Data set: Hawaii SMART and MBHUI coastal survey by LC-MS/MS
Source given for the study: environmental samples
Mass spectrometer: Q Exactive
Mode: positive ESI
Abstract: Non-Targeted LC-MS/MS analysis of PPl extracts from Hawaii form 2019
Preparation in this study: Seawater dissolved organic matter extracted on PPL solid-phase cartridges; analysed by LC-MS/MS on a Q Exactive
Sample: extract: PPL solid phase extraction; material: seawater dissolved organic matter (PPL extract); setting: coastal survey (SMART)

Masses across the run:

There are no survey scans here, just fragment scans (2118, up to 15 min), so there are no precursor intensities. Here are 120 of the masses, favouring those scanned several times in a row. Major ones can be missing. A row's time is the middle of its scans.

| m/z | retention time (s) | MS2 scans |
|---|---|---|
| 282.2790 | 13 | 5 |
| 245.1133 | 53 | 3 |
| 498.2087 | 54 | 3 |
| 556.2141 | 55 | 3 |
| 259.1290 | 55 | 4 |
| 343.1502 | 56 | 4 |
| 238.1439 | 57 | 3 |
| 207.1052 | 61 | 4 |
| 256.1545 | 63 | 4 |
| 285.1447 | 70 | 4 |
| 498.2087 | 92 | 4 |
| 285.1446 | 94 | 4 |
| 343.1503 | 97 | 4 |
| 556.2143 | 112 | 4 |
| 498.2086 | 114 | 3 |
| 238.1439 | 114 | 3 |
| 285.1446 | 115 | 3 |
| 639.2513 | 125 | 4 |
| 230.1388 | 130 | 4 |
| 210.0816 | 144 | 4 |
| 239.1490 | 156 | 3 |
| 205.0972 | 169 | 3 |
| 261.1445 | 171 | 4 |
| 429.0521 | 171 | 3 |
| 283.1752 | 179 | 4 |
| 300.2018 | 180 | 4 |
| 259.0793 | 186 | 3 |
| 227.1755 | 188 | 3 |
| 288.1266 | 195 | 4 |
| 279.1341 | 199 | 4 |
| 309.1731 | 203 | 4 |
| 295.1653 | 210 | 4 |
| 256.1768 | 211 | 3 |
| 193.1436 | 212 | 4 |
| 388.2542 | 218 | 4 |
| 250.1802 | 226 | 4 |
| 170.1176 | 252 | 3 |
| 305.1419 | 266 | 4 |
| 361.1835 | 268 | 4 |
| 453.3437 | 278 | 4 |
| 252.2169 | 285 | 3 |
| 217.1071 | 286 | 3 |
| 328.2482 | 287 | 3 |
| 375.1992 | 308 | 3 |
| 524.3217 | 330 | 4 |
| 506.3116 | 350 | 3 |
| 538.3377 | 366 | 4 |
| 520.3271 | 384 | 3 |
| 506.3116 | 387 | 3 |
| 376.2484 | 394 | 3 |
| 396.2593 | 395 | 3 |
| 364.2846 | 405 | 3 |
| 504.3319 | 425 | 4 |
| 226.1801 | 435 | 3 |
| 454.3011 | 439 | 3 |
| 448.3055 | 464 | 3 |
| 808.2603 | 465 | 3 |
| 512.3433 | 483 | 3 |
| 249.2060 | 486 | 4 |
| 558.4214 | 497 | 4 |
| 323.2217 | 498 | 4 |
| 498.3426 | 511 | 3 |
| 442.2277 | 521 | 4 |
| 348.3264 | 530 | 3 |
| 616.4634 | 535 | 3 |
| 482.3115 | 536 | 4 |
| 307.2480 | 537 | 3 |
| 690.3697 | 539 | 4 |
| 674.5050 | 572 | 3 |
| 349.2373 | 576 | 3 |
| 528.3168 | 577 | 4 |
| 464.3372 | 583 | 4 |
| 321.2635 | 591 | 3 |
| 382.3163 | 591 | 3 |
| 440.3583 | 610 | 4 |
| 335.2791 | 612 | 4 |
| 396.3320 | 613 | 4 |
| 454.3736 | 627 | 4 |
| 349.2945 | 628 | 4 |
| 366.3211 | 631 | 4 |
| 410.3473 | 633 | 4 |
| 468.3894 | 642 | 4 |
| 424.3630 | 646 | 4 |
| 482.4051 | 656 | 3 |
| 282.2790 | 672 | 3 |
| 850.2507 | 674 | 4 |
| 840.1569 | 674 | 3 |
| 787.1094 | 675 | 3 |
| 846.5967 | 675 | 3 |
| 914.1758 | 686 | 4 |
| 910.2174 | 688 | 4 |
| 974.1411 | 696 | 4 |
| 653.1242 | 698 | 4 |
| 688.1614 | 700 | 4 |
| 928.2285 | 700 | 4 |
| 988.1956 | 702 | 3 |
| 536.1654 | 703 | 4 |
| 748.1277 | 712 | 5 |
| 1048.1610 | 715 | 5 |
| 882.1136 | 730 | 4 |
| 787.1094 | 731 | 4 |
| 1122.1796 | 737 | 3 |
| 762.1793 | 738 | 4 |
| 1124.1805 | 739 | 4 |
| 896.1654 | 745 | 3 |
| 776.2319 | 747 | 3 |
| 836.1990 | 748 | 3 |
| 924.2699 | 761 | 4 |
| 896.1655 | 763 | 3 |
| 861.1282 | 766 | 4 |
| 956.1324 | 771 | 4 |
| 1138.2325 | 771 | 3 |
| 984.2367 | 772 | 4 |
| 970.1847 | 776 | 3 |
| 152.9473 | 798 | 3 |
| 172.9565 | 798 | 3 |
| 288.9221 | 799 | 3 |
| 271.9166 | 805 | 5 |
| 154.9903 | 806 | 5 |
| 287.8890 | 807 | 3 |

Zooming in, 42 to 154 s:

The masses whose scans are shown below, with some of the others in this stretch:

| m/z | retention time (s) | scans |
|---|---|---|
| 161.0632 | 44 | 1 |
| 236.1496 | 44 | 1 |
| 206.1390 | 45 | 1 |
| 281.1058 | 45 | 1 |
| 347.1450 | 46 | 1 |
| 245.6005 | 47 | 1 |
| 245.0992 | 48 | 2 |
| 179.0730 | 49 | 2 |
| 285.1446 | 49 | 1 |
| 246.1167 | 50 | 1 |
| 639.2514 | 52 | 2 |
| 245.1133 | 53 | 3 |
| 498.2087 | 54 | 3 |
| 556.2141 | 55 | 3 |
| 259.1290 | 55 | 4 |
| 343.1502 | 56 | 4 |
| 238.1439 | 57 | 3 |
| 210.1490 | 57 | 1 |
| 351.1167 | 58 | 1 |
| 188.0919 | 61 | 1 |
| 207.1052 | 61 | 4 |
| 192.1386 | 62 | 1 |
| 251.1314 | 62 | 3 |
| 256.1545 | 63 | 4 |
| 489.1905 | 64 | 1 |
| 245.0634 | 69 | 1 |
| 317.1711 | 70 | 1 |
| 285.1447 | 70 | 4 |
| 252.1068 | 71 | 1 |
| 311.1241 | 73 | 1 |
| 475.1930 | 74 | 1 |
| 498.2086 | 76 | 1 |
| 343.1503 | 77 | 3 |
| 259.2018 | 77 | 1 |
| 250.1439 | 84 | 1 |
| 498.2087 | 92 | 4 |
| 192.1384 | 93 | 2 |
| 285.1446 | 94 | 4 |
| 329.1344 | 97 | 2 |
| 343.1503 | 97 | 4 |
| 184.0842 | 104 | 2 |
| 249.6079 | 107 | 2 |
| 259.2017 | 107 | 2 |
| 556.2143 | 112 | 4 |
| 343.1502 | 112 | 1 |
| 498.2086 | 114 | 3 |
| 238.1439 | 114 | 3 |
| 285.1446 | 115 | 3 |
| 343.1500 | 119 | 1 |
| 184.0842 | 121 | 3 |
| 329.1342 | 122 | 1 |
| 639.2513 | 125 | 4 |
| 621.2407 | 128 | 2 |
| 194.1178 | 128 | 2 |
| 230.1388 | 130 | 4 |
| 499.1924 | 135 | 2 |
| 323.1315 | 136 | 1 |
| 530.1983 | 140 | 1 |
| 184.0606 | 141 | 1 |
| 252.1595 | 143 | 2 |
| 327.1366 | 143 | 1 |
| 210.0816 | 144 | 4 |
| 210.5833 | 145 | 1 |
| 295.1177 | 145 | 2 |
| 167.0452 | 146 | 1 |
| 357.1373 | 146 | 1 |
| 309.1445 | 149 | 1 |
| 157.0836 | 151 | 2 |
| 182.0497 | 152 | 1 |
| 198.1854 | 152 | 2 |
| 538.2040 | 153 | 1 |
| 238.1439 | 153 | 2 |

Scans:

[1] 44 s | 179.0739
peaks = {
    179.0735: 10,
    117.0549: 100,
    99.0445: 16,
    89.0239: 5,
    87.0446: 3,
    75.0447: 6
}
C7H14O3S, [M+H]+: C(C(=O)[O-])C(O)CC[S+](C)C or an isomer (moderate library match).
Assigned peaks: 75.0447 C3H7O2+ (C4H8OS lost) | 87.0446 C4H7O2+ (C3H8OS lost) | 89.0239 C3H5O3+ (C4H10S lost) | 99.0445 C5H7O2+ | 117.0549 C5H9O3+ (C2H6S lost) | 179.0735 C7H15O3S+ precursor

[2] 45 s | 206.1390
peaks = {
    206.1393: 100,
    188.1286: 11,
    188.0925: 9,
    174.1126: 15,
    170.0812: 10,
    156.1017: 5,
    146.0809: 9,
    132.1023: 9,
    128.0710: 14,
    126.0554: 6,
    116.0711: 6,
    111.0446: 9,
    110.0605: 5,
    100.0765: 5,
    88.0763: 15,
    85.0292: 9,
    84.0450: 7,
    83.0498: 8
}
The ion is C9H20NO4+.
Assigned peaks: 83.0498 C5H7O+ | 84.0450 C4H6NO+ | 85.0292 C4H5O2+ | 88.0763 C4H10NO+ (C5H10O3 lost) | 100.0765 C5H10NO+ (C4H10O3 lost) | 110.0605 C6H8NO+ | 111.0446 C6H7O2+ | 116.0711 C5H10NO2+ (C4H10O2 lost) | 126.0554 C6H8NO2+ | 128.0710 C6H10NO2+ | 132.1023 C6H14NO2+ (C3H6O2 lost) | 146.0809 C6H12NO3+ (C3H8O lost) | 156.1017 C8H14NO2+ | 174.1126 C8H16NO3+ (CH4O lost) | 188.1286 C9H18NO3+ (H2O lost) | 206.1393 C9H20NO4+ precursor

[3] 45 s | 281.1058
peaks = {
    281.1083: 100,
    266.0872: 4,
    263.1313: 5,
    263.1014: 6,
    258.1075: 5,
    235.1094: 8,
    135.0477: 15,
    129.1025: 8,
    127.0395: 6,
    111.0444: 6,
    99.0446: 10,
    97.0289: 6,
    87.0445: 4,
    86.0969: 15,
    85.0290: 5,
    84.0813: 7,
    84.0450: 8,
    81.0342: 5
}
Losses from the precursor: C6H10O4 to 135.0477. Fragments with one fitting formula: 129.1025 C6H13N2O+, 111.0444 C6H7O2+, 99.0446 C5H7O2+, 97.0289 C5H5O2+, 87.0445 C4H7O2+, 86.0969 C5H12N+, 85.0290 C4H5O2+, 84.0813 C5H10N+, 84.0450 C4H6NO+, 81.0342 C5H5O+. Possible markers: 86.0969 (leucine or isoleucine immonium), 84.0813 (lysine or pipecolate immonium), 84.0450 (glutamate or glutamine fragment). No formula scored well. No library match.

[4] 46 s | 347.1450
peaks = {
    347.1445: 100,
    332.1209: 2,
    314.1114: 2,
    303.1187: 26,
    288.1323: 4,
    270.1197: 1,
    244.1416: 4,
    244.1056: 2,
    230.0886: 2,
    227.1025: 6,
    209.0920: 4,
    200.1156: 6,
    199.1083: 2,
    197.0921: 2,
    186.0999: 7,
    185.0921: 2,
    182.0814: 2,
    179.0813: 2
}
Tentative: Porphyra-334 (C14H22N2O8, [M+H]+), COC1=C(NC(C(=O)O)C(C)O)CC(O)(CO)CC1=NCC(=O)O, or a close isomer.
Assigned peaks: 182.0814 C9H12NO3+ (C5H11NO5 lost) | 185.0921 C8H13N2O3+ (C6H10O5 lost) | 197.0921 C9H13N2O3+ (C5H10O5 lost) | 199.1083 C9H15N2O3+ (C5H8O5 lost) | 209.0920 C10H13N2O3+ (C4H10O5 lost) | 227.1025 C10H15N2O4+ (C4H8O4 lost) | 230.0886 C6H16NO8+ (C8H7N lost) | 270.1197 C9H20NO8+ (C5H3N lost) | 288.1323 C12H20N2O6+• | 303.1187 C12H19N2O7+ (C2H4O lost) | 347.1445 C14H23N2O8+ precursor

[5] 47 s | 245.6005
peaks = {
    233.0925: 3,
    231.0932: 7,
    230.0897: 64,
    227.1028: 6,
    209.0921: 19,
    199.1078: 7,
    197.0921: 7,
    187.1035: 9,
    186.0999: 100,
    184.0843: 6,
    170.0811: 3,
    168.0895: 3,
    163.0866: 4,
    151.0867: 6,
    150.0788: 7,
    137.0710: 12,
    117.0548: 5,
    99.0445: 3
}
No formula scored well. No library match.

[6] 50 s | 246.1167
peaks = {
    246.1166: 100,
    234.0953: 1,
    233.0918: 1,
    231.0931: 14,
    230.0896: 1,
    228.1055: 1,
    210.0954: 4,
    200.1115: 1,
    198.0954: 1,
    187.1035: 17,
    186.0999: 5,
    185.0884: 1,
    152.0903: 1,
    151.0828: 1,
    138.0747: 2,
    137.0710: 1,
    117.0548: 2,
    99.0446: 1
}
The ion is C10H17N2O5+. What was isolated is the M+1 isotope of that ion.

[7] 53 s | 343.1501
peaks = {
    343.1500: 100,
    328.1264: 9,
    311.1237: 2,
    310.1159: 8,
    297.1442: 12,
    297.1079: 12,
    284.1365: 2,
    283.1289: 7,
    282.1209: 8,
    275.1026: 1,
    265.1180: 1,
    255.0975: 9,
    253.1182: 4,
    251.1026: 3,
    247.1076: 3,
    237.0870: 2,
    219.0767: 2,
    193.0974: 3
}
C15H23N2O7+; most likely C15H22N2O7 as [M+H]+. No structure assigned.
Assigned peaks: 193.0974 C10H13N2O2+ (C5H10O5 lost) | 237.0870 C11H13N2O4+ (C4H10O3 lost) | 247.1076 C13H15N2O3+ | 251.1026 C12H15N2O4+ (C3H8O3 lost) | 253.1182 C12H17N2O4+ (C3H6O3 lost) | 255.0975 C11H15N2O5+ (C4H8O2 lost) | 265.1180 C13H17N2O4+ (C2H6O3 lost) | 275.1026 C14H15N2O4+ | 282.1209 C13H18N2O5+• | 283.1289 C13H19N2O5+ (C2H4O2 lost) | 284.1365 C13H20N2O5+• | 297.1079 C13H17N2O6+ (C2H6O lost) | 297.1442 C14H21N2O5+ (CH2O2 lost) | 310.1159 C14H18N2O6+• | 311.1237 C14H19N2O6+ (CH4O lost) | 328.1264 C14H20N2O7+• | 343.1500 C15H23N2O7+ precursor

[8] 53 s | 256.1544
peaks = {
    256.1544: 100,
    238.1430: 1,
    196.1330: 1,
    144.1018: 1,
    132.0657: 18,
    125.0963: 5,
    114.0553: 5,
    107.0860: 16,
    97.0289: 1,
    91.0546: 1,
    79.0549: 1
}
The ion is C13H22NO4+.
Assigned peaks: 107.0860 C8H11+ (C5H11NO4 lost) | 114.0553 C5H8NO2+ (C8H14O2 lost) | 125.0963 C8H13O+ (C5H9NO3 lost) | 132.0657 C5H10NO3+ (C8H12O lost) | 256.1544 C13H22NO4+ precursor

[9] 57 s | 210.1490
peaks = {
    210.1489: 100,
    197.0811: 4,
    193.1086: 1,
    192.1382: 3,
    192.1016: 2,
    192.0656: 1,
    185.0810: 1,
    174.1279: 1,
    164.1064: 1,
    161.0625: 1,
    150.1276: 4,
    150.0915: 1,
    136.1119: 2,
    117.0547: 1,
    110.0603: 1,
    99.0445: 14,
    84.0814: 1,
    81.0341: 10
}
The ion is C12H20NO2+.
Assigned peaks: 81.0341 C5H5O+ (C7H15NO lost) | 84.0814 C5H10N+ (C7H10O2 lost) | 99.0445 C5H7O2+ (C7H13N lost) | 110.0603 C6H8NO+ (C6H12O lost) | 136.1119 C9H14N+ (C3H6O2 lost) | 150.0915 C9H12NO+ (C3H8O lost) | 150.1276 C10H16N+ (C2H4O2 lost) | 174.1279 C12H16N+ (2 H2O lost) | 192.1382 C12H18NO+ (H2O lost) | 210.1489 C12H20NO2+ precursor

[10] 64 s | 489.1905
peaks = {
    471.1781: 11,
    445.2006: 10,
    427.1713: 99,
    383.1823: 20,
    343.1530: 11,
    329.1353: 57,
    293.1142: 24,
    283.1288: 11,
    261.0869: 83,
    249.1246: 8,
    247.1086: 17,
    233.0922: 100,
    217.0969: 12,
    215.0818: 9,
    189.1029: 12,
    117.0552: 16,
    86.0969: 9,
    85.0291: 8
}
Losses from the precursor: CO2 to 445.2006. Formula candidates: C21H33N2O9S+, score 0.53. Assuming C21H33N2O9S+: assigned product ions: 445.2006 C20H33N2O7S+, 427.1713 C19H27N2O9+, 383.1823 C18H27N2O7+, 343.1530 C12H27N2O7S+, 329.1353 C14H21N2O7+, 293.1142 C14H17N2O5+, 283.1288 C13H19N2O5+, 261.0869 C13H13N2O4+, 249.1246 C13H17N2O3+, 247.1086 C13H15N2O3+, 233.0922 C12H13N2O3+, 217.0969 C12H13N2O2+, 215.0818 C12H11N2O2+, 189.1029 C11H13N2O+, 117.0552 C5H9O3+, 86.0969 C5H12N+, 85.0291 C4H5O2+. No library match.

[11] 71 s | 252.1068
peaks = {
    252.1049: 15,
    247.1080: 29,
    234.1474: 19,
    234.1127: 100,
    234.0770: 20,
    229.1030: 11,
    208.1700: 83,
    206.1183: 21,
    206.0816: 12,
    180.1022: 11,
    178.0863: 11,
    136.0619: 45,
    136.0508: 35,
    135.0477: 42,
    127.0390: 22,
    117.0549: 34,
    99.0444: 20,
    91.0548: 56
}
Fragments with one fitting formula: 117.0549 C5H9O3+, 99.0444 C5H7O2+, 91.0548 C7H7+. Possible markers: 91.0548 (benzyl or tropylium). No formula scored well. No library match.

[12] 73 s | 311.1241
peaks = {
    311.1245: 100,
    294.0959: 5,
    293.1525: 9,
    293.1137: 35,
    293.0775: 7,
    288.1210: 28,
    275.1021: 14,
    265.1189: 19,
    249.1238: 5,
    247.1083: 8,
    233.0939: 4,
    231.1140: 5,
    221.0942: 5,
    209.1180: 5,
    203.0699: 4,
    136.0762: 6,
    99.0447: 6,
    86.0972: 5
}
The ion is C14H19N2O6+.
Assigned peaks: 86.0972 C5H12N+ | 99.0447 C5H7O2+ | 136.0762 C8H10NO+ (C6H9NO5 lost) | 203.0699 C12H11O3+ (C2H8N2O3 lost) | 209.1180 C12H17O3+ (C2H2N2O3 lost) | 231.1140 C13H15N2O2+ (CH4O4 lost) | 247.1083 C13H15N2O3+ (CH2O2 + H2O lost) | 249.1238 C13H17N2O3+ (CH2O3 lost) | 265.1189 C13H17N2O4+ (CH2O2 lost) | 293.1137 C14H17N2O5+ (H2O lost) | 311.1245 C14H19N2O6+ precursor

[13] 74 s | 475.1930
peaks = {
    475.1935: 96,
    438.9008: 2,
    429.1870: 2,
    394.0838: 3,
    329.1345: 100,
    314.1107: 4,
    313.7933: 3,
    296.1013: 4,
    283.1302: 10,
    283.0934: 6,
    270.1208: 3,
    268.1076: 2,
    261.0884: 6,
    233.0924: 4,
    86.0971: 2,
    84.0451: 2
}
Formula candidates: C20H31N2O11+, score 0.63. If right, neutral C20H30N2O11, [M+H]+. Assuming C20H31N2O11+: peaks explained: 329.1345 C14H21N2O7+, 283.1302 C13H19N2O5+, 283.0934 C12H15N2O6+, 261.0884 C13H13N2O4+, 233.0924 C12H13N2O3+. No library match.

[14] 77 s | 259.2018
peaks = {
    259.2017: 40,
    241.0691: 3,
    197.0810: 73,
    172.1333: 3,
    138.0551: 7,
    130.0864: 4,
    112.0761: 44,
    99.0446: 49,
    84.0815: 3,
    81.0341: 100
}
Fragments with one fitting formula: 112.0761 C6H10NO+, 99.0446 C5H7O2+. No formula scored well. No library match.

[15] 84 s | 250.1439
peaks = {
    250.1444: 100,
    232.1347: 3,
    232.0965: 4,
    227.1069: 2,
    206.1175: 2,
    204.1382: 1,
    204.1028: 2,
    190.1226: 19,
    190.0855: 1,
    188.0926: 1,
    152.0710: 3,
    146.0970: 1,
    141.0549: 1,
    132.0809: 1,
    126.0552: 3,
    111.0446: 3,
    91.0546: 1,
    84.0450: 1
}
The ion is C14H20NO3+.
Assigned peaks: 84.0450 C4H6NO+ (C10H14O2 lost) | 91.0546 C7H7+ (C7H13NO3 lost) | 111.0446 C6H7O2+ (C8H13NO lost) | 126.0552 C6H8NO2+ (C8H12O lost) | 132.0809 C9H10N+ (C5H10O3 lost) | 141.0549 C7H9O3+ (C7H11N lost) | 146.0970 C10H12N+ (C4H8O3 lost) | 152.0710 C8H10NO2+ (C6H10O lost) | 190.1226 C12H16NO+ (C2H4O2 lost) | 204.1028 C12H14NO2+ (C2H6O lost) | 204.1382 C13H18NO+ (CH2O2 lost) | 206.1175 C12H16NO2+ (C2H4O lost) | 232.1347 C14H18NO2+ (H2O lost) | 250.1444 C14H20NO3+ precursor

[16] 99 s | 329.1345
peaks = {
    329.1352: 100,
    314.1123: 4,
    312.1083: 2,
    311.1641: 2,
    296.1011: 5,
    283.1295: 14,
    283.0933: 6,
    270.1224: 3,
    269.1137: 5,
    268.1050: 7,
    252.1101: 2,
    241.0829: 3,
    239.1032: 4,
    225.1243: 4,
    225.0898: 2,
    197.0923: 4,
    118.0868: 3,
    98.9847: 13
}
C14H21N2O7+; most likely C14H20N2O7 as [M+H]+. No structure assigned.
Assigned peaks: 118.0868 C5H12NO2+ | 197.0923 C9H13N2O3+ (C5H8O4 lost) | 225.1243 C11H17N2O3+ (C3H4O4 lost) | 239.1032 C11H15N2O4+ (C3H6O3 lost) | 241.0829 C10H13N2O5+ (C4H8O2 lost) | 252.1101 C12H16N2O4+• | 269.1137 C12H17N2O5+ (C2H4O2 lost) | 270.1224 C12H18N2O5+• | 283.0933 C12H15N2O6+ (C2H6O lost) | 283.1295 C13H19N2O5+ (CH2O2 lost) | 296.1011 C13H16N2O6+• | 312.1083 C14H18NO7+ (NH3 lost) | 314.1123 C13H18N2O7+• | 329.1352 C14H21N2O7+ precursor
Possible structures for C14H20N2O7 [M+H]+ (probability): 0.38 CC=C(NC1=C(OC)C(=NCC(=O)O)CC(O)(CO)C1)C(=O)O | 0.10 COC1=C(NCC(=O)O)CC(=CO)C=C1NC(C(=O)O)C(C)O | 0.52 other

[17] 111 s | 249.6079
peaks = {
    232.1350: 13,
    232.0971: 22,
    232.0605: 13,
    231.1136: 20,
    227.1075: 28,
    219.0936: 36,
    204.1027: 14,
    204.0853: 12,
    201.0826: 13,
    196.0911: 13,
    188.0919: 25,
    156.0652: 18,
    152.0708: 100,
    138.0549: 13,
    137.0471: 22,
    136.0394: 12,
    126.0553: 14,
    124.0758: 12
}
No formula scored well. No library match.

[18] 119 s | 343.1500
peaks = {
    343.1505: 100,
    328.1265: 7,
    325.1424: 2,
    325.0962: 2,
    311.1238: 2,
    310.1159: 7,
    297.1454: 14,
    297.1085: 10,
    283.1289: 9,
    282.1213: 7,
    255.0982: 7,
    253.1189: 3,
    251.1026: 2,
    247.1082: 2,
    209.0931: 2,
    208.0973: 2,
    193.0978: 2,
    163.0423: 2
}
C15H23N2O7+; most likely C15H22N2O7 as [M+H]+. No structure assigned. Likely class: Carboxylic acids and derivatives.
Assigned peaks: 193.0978 C10H13N2O2+ (C5H10O5 lost) | 208.0973 C11H14NO3+ (C4H9NO4 lost) | 209.0931 C10H13N2O3+ (C5H10O4 lost) | 247.1082 C13H15N2O3+ | 251.1026 C12H15N2O4+ (C3H8O3 lost) | 253.1189 C12H17N2O4+ (C3H6O3 lost) | 255.0982 C11H15N2O5+ (C4H8O2 lost) | 282.1213 C13H18N2O5+• | 283.1289 C13H19N2O5+ (C2H4O2 lost) | 297.1085 C13H17N2O6+ (C2H6O lost) | 297.1454 C14H21N2O5+ (CH2O2 lost) | 310.1159 C14H18N2O6+• | 311.1238 C14H19N2O6+ (CH4O lost) | 328.1265 C14H20N2O7+• | 343.1505 C15H23N2O7+ precursor

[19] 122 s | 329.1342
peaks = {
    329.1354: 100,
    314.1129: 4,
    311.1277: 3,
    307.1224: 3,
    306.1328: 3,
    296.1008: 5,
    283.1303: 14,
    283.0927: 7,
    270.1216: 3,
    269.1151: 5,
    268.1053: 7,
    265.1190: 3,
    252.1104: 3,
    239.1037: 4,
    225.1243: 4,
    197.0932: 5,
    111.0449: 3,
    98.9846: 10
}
Tentatively CC=C(NC1=C(OC)C(=NCC(=O)O)CC(O)(CO)C1)C(=O)O (C14H20N2O7, [M+H]+).
Assigned peaks: 111.0449 C6H7O2+ | 197.0932 C9H13N2O3+ (C5H8O4 lost) | 225.1243 C11H17N2O3+ (C3H4O4 lost) | 239.1037 C11H15N2O4+ (C3H6O3 lost) | 252.1104 C12H16N2O4+• | 265.1190 C13H17N2O4+ (CH2O2 + H2O lost) | 268.1053 C12H16N2O5+• | 270.1216 C12H18N2O5+• | 283.0927 C12H15N2O6+ (C2H6O lost) | 283.1303 C13H19N2O5+ (CH2O2 lost) | 296.1008 C13H16N2O6+• | 329.1354 C14H21N2O7+ precursor
Possible structures for C14H20N2O7 [M+H]+ (probability): 0.63 CC=C(NC1=C(OC)C(=NCC(=O)O)CC(O)(CO)C1)C(=O)O | 0.12 COC1=C(NCC(=O)O)CC(=CO)C=C1NC(C(=O)O)C(C)O | 0.25 other

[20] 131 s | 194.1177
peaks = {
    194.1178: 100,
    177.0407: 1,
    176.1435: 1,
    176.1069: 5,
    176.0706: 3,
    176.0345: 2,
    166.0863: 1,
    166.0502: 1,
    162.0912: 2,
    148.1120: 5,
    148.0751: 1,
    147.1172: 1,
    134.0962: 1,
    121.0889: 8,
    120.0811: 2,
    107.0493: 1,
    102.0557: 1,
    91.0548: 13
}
C11H16NO2+; most likely C11H15NO2 as [M+H]+. No structure assigned.
Assigned peaks: 91.0548 C7H7+ (C4H9NO2 lost) | 102.0557 C4H8NO2+ (C7H8 lost) | 107.0493 C7H7O+ (C4H9NO lost) | 120.0811 C8H10N+ (C3H6O2 lost) | 121.0889 C8H11N+• | 134.0962 C9H12N+ (C2H4O2 lost) | 148.0751 C9H10NO+ (C2H6O lost) | 148.1120 C10H14N+ (CH2O2 lost) | 162.0912 C10H12NO+ (CH4O lost) | 166.0863 C9H12NO2+ (C2H4 lost) | 176.1069 C11H14NO+ (H2O lost) | 194.1178 C11H16NO2+ precursor

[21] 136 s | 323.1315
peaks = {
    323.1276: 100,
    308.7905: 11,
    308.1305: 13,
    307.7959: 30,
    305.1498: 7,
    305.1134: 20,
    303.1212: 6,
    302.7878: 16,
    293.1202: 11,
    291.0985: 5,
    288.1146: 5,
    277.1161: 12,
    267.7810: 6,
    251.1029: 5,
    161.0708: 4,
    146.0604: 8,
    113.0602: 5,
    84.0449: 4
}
Fragments with one fitting formula: 113.0602 C6H9O2+, 84.0449 C4H6NO+. No formula scored well. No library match.

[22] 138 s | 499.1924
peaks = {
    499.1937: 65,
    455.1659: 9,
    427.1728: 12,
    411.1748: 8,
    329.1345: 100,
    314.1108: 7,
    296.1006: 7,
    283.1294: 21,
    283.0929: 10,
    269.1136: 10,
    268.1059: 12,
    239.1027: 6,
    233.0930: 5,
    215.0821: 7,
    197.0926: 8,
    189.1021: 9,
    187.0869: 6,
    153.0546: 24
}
Formula candidates: C22H31N2O11+, score 0.62. If right, neutral C22H30N2O11, [M+H]+. Assuming C22H31N2O11+: assigned ions: 455.1659 C20H27N2O10+, 427.1728 C19H27N2O9+, 329.1345 C14H21N2O7+, 283.1294 C13H19N2O5+, 283.0929 C12H15N2O6+, 269.1136 C12H17N2O5+, 239.1027 C11H15N2O4+, 233.0930 C12H13N2O3+, 215.0821 C12H11N2O2+, 197.0926 C9H13N2O3+, 189.1021 C11H13N2O+, 187.0869 C11H11N2O+, 153.0546 C8H9O3+. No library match.

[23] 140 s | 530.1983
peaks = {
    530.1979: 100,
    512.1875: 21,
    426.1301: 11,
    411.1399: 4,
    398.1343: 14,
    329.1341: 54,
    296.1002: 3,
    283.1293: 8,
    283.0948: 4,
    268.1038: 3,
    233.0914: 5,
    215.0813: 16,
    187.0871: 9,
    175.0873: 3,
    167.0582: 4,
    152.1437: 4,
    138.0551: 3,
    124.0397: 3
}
Fragments with one fitting formula: 152.1437 C10H18N+, 138.0551 C7H8NO2+, 124.0397 C6H6NO2+. No formula scored well. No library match.

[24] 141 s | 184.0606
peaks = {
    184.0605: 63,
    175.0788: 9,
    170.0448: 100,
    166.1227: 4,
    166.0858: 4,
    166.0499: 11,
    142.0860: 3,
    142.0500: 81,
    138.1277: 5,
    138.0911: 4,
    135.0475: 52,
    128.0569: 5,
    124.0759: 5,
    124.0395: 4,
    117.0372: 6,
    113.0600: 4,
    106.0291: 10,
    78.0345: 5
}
C8H10NO4+; most likely C8H9NO4 as [M+H]+. No structure assigned.
Assigned peaks: 78.0345 C5H4N+ (C3H6O4 lost) | 106.0291 C6H4NO+ (C2H6O3 lost) | 142.0500 C6H8NO3+ (C2H2O lost) | 166.0499 C8H8NO3+ (H2O lost) | 170.0448 C7H8NO4+ (CH2 lost) | 184.0605 C8H10NO4+ precursor

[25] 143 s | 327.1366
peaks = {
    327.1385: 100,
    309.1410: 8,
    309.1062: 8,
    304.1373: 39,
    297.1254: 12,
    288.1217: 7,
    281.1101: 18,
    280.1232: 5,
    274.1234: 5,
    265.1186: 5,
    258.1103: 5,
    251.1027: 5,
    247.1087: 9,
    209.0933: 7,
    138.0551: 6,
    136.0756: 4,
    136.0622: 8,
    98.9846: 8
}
Fragments with one fitting formula: 138.0551 C7H8NO2+, 136.0756 C8H10NO+, 136.0622 C5H6N5+. Possible markers: 136.0622 (protonated adenine). No formula scored well. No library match.

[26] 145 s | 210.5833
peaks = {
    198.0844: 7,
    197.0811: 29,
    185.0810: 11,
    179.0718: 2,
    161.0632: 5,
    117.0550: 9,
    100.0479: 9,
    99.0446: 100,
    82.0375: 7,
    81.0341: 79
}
No formula scored well. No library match.

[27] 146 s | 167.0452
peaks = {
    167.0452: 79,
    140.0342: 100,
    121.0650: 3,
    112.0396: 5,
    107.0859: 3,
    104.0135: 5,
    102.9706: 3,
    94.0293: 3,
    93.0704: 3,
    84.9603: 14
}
C7H7N2O3+; most likely C7H6N2O3 as [M+H]+. No structure assigned.
Assigned peaks: 112.0396 C5H6NO2+ (C2HNO lost) | 140.0342 C6H6NO3+ (HCN lost) | 167.0452 C7H7N2O3+ precursor
Possible structures for C7H6N2O3 [M+H]+ (probability): 0.12 6-carbamoylpyridine-2-carboxylic acid, NC(=O)c1cccc(C(=O)O)n1 | 0.08 2-carbamoylpyridine-4-carboxylic acid, NC(=O)c1cc(C(=O)O)ccn1 | 0.80 other

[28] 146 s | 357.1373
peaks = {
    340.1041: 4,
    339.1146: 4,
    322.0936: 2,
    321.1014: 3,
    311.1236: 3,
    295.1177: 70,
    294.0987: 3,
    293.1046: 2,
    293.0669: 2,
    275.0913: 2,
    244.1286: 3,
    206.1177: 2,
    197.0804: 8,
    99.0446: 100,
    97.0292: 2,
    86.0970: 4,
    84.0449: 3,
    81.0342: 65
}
Fragments with one fitting formula: 99.0446 C5H7O2+, 81.0342 C5H5O+. No formula scored well. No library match.

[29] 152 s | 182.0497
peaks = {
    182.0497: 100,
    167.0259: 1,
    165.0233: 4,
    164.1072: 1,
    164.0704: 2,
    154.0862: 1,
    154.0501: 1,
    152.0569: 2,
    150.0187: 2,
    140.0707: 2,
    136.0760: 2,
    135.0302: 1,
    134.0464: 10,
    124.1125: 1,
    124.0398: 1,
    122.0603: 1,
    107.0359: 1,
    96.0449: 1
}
C6H8N5S+; most likely C6H7N5S as [M+H]+. No structure assigned.
Assigned peaks: 107.0359 C4H3N4+ (C2H5NS lost) | 134.0464 C5H4N5+ (CH4S lost) | 165.0233 C6H5N4S+ (NH3 lost) | 182.0497 C6H8N5S+ precursor
Possible structures for C6H7N5S [M+H]+ (probability): 0.36 6-Methylthioguanine, CSc1nc(N)nc2[nH]cnc12 | 0.08 2-methylsulfanyl-7H-purin-6-amine, CSc1nc(N)c2[nH]cnc2n1 | 0.56 other

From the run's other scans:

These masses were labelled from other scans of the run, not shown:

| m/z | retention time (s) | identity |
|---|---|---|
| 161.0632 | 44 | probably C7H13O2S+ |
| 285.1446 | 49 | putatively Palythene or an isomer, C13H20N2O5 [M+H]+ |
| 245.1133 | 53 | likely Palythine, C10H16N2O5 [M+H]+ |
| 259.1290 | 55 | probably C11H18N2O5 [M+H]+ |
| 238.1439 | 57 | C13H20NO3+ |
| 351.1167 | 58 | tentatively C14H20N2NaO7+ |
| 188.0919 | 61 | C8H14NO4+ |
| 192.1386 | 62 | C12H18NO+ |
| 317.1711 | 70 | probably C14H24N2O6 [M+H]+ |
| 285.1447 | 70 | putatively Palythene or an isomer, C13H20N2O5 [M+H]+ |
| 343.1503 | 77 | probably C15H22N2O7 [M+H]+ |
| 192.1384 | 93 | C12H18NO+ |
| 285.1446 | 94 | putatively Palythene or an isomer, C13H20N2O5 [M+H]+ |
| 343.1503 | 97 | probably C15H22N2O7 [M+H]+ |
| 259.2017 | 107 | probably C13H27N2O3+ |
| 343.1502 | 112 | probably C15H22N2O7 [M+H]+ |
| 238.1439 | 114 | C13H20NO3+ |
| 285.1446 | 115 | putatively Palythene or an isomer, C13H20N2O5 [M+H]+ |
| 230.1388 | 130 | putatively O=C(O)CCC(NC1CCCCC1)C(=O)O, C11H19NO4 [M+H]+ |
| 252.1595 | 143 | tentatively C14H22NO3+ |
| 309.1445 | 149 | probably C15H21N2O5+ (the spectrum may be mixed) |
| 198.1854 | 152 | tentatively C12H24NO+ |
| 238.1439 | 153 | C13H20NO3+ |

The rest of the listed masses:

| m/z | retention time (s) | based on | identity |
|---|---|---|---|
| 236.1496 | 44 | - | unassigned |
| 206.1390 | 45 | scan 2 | C9H20NO4+ |
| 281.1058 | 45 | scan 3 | unassigned |
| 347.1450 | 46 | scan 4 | tentatively Porphyra-334 or an isomer, C14H22N2O8 [M+H]+ |
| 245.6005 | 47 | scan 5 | unassigned |
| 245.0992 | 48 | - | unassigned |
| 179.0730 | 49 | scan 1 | tentatively C[S+](C)CCC(O)CC(=O)[O-] or an isomer, C7H14O3S [M+H]+ |
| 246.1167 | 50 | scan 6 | perhaps an isotope peak of C10H17N2O5+ |
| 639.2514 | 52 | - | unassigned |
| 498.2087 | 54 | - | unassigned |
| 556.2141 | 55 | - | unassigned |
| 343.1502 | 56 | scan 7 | probably C15H22N2O7 [M+H]+ |
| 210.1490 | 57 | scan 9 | C12H20NO2+ |
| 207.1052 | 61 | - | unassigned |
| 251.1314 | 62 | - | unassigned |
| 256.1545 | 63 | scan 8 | C13H22NO4+ |
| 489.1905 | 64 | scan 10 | unassigned |
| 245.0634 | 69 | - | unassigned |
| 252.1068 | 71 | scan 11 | unassigned |
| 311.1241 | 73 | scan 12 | C14H19N2O6+ |
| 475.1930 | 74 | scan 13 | unassigned |
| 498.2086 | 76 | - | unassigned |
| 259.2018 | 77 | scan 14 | unassigned |
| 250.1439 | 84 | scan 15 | C14H20NO3+ |
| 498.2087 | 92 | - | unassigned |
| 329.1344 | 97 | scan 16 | probably C14H20N2O7 [M+H]+ |
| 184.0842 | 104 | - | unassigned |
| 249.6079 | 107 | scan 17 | unassigned |
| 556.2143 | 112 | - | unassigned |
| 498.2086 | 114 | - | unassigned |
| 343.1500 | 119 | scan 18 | probably C15H22N2O7 [M+H]+ |
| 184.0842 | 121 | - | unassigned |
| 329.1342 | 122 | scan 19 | tentatively CC=C(NC1=C(OC)C(=NCC(=O)O)CC(O)(CO)C1)C(=O)O, C14H20N2O7 [M+H]+ |
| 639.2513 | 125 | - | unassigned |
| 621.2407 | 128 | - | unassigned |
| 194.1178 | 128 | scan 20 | probably C11H15NO2 [M+H]+ |
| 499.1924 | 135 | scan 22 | unassigned |
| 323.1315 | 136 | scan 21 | unassigned |
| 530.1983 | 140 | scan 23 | unassigned |
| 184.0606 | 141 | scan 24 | probably C8H9NO4 [M+H]+ |
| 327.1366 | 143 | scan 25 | unassigned |
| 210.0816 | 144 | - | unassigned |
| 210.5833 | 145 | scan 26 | unassigned |
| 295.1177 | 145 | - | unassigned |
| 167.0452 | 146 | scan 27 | probably C7H6N2O3 [M+H]+ |
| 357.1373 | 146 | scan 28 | unassigned |
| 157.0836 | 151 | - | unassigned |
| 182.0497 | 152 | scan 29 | probably C6H7N5S [M+H]+ |
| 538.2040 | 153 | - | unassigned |